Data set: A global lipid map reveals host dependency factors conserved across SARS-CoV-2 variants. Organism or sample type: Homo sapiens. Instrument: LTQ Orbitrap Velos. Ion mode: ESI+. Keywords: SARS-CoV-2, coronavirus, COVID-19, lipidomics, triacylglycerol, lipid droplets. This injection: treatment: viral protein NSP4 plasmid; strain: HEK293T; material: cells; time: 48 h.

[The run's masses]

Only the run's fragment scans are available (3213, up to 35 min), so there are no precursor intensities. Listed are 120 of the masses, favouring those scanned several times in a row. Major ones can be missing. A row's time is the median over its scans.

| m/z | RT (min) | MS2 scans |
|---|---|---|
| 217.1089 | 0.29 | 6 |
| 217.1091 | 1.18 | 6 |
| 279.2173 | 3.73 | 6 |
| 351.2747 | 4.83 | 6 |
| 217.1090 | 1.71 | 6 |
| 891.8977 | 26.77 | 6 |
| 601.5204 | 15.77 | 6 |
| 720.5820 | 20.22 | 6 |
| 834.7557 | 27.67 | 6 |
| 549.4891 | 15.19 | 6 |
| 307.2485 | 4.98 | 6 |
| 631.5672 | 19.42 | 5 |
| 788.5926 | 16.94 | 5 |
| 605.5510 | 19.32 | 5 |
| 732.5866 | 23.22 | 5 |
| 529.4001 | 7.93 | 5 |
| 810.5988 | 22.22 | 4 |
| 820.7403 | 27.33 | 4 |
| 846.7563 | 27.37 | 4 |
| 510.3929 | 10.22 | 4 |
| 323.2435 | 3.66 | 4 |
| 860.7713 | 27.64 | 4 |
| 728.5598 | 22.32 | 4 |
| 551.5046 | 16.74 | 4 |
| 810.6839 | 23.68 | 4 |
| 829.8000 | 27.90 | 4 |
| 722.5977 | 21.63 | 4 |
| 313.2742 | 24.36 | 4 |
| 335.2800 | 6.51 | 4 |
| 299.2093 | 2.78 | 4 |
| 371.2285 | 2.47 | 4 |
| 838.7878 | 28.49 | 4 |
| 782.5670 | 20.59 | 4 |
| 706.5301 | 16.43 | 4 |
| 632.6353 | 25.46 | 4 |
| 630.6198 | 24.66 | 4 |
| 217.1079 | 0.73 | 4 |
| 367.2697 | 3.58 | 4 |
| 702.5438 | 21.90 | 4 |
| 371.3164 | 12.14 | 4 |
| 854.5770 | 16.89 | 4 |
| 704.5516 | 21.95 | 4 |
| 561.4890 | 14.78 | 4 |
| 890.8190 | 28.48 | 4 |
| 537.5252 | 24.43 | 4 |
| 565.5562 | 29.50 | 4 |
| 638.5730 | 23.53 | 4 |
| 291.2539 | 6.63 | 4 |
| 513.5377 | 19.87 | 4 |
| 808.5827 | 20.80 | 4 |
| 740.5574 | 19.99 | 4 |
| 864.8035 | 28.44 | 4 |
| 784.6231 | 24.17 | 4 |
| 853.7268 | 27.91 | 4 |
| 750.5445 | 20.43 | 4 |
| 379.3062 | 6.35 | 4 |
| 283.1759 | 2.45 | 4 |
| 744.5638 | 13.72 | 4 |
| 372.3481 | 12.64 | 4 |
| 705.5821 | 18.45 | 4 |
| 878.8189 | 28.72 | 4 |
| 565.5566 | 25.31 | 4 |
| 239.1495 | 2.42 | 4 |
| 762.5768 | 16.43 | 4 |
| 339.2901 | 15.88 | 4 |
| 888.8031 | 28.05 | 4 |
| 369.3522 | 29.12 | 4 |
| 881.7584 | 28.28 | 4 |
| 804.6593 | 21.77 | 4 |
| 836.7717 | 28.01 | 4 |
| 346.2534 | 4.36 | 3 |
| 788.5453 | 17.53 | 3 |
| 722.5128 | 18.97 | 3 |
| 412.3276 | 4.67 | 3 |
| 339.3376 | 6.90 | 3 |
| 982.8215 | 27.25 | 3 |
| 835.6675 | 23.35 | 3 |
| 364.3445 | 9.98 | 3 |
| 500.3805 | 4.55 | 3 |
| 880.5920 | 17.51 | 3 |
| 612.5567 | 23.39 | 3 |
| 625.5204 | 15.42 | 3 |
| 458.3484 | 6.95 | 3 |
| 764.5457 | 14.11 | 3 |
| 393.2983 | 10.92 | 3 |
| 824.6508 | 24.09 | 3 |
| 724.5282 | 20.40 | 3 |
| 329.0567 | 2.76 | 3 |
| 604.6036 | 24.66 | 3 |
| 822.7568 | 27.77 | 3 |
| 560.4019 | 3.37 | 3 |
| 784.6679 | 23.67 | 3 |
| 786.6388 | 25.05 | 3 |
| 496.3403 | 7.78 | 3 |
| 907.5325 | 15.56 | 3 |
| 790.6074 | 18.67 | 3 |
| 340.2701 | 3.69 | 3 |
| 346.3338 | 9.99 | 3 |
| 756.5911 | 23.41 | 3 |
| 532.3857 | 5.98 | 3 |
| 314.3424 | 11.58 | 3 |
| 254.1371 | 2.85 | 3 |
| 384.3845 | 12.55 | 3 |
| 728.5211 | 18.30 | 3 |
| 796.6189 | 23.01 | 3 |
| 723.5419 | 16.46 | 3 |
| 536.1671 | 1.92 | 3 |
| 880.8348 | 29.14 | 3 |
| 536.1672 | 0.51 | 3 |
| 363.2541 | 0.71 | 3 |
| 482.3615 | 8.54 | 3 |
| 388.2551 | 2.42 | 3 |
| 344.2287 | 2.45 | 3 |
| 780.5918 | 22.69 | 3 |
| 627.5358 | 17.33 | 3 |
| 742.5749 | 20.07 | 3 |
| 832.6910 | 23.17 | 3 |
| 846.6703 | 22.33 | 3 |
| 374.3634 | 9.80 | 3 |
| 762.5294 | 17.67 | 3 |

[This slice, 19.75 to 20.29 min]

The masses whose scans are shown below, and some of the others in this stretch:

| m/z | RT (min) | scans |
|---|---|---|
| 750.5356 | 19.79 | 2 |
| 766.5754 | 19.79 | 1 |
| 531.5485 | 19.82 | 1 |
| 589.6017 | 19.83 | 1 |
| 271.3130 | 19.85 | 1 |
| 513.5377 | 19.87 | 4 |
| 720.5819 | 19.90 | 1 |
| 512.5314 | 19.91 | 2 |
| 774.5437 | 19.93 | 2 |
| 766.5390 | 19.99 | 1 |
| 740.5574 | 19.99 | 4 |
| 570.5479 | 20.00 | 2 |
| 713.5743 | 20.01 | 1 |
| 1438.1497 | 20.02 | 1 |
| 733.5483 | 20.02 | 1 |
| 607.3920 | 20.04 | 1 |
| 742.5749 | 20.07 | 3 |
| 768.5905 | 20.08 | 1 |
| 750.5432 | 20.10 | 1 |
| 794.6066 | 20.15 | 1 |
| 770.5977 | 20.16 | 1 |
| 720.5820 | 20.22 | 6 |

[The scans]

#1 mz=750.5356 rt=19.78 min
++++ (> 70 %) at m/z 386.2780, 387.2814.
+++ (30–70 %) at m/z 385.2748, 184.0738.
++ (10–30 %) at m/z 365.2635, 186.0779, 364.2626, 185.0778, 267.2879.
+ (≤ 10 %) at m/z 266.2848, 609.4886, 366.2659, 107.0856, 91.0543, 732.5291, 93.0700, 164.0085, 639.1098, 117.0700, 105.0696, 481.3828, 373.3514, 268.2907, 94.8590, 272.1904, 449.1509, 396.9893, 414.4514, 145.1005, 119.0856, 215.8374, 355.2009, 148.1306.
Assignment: Low-mass fragments fit 107.0856 C8H11+, 93.0700 C7H9+, 91.0543 C7H7+.

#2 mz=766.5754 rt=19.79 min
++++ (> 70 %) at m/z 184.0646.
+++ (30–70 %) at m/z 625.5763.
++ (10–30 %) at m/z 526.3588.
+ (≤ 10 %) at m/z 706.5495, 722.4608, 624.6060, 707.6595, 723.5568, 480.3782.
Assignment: Tentative composition C44H81NO7P+. Confidence 0.70. Likely class: Glycerophospholipids. A better scan would help confirm this.

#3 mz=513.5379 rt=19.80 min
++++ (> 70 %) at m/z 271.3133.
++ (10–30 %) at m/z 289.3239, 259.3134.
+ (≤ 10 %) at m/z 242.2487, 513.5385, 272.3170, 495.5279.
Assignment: Likely inorganic or metal-containing ion. A better scan would help confirm this. Confidence 0.78.

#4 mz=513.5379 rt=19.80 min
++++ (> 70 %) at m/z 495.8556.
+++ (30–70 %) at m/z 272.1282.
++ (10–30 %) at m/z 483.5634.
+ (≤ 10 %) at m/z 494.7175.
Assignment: Likely inorganic or metal-containing ion. Confidence 0.80.

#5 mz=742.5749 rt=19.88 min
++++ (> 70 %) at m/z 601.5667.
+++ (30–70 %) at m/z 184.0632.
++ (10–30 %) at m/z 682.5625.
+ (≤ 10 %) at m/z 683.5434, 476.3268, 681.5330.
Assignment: Tentative composition C42H81NO7P+.

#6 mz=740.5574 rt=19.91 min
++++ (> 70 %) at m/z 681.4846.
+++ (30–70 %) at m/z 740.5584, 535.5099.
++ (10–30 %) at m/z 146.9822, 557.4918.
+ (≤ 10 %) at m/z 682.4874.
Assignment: Mass differences fit C3H9N to 681.4846. Tentatively the lipid PC O-32:1 (C40H80NO7P, [M+Na]+). Confidence 0.55.

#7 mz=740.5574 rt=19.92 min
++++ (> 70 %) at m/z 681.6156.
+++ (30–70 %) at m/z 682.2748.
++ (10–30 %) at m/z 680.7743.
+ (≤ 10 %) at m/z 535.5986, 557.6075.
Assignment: Tentative composition C40H80NNaO7P+. A better scan would help confirm this. Some main peaks are unassigned, so the spectrum may be mixed.

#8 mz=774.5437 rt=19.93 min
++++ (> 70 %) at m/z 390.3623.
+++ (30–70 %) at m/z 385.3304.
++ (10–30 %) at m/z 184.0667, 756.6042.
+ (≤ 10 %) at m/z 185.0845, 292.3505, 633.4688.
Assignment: Tentative composition C45H77NO7P+.

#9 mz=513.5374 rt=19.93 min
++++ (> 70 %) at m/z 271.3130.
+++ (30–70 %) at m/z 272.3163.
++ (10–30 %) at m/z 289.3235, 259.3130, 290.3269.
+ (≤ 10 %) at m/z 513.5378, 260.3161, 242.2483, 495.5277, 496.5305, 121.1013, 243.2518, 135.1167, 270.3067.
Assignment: Likely inorganic or metal-containing ion. A better scan would help confirm this. Confidence 0.78.

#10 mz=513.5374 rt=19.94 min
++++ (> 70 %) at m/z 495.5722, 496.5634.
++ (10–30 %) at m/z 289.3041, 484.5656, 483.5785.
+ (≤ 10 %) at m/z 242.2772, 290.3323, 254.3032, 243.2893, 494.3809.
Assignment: Likely inorganic or metal-containing ion. A better scan would help confirm this. Confidence 0.78.

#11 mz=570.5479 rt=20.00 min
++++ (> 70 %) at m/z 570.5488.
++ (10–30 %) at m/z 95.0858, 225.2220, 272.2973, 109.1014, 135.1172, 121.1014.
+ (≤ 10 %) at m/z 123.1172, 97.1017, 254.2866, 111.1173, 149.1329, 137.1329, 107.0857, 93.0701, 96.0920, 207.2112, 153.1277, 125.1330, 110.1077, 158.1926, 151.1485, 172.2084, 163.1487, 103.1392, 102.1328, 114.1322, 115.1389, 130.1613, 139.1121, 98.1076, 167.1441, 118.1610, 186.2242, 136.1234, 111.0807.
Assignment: Low-mass fragments fit 135.1172 C10H15+, 123.1172 C9H15+, 121.1014 C9H13+, 109.1014 C8H13+, 95.0858 C7H11+.

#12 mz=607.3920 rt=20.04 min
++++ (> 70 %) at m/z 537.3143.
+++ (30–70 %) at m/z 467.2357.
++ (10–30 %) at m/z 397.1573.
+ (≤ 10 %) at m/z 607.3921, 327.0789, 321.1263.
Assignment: C38H56O4P+; most likely C38H55O4P as [M+H]+. No structure assigned. Confidence 0.88. Likely class: Organic phosphoric acids and derivatives.
Chance of each structure for C38H55O4P [M+H]+: CCC(C)(C)c1ccc(OP(=O)(Oc2ccccc2)Oc2ccc(C(C)(C)CC)cc2C(C)(C)CC)c(C(C)(C)CC)c1 (in silico) 0.10; CCC(C)(C)c1ccc(OP(=O)(Oc2ccc(C(C)(C)CC)cc2)Oc2ccc(C(C)(C)CC)cc2C(C)(C)CC)cc1 (in silico) 0.06; not listed 0.84

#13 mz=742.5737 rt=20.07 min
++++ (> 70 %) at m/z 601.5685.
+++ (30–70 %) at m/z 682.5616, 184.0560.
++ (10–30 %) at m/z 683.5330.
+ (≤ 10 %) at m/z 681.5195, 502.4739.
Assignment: Tentative composition C42H81NO7P+.

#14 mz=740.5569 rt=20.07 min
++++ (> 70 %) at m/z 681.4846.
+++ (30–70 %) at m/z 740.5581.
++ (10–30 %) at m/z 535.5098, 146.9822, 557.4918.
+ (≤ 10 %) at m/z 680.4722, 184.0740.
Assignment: Mass differences fit C3H9N to 681.4846. Fragments: 681.4846 C37H71NaO7P+, 535.5098 C35H67O3+. Tentatively the lipid PC O-32:1 (C40H80NO7P, [M+Na]+). Confidence 0.55.

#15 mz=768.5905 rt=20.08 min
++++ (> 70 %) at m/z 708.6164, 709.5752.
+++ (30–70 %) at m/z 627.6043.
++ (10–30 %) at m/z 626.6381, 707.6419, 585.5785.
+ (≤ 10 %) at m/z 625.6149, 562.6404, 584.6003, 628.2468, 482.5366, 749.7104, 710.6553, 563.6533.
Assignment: Tentative composition C44H83NO7P+.

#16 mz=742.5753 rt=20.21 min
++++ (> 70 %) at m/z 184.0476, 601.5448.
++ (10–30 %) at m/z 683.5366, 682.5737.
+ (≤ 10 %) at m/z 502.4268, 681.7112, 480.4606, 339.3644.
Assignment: Tentative composition C42H81NO7P+. A better scan would help confirm this.

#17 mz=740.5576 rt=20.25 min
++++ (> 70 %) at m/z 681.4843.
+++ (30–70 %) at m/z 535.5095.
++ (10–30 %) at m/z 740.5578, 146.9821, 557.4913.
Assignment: Mass differences fit C3H9N to 681.4843. Assigned ions: 681.4843 C37H71NaO7P+, 557.4913 C35H66NaO3+, 535.5095 C35H67O3+, 146.9821 C2H5NaO4P+. Tentatively the lipid PC O-32:1 (C40H80NO7P, [M+Na]+). Confidence 0.55.

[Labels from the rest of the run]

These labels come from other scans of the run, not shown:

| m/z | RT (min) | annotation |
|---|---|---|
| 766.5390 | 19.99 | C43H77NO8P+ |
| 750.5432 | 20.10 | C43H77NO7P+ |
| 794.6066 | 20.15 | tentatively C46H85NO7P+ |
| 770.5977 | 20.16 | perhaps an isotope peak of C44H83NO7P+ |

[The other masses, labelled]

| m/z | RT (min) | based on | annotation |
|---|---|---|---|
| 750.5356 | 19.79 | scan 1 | unknown |
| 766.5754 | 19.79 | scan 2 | tentatively C44H81NO7P+ |
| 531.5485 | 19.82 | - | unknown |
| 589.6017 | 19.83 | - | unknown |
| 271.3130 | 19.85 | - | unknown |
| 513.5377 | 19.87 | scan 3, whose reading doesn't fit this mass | unknown |
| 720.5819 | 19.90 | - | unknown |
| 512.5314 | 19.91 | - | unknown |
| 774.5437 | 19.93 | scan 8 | tentatively C45H77NO7P+ |
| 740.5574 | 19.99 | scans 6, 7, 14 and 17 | tentatively PC O-32:1, C40H80NO7P [M+Na]+ |
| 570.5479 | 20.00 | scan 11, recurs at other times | unknown (perhaps background, or a peak's tail) |
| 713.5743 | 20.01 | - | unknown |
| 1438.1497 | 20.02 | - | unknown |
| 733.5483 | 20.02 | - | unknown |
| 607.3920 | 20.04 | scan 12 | probably C38H55O4P [M+H]+ |
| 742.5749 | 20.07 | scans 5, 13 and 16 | tentatively C42H81NO7P+ |
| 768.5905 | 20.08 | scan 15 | tentatively C44H83NO7P+ |
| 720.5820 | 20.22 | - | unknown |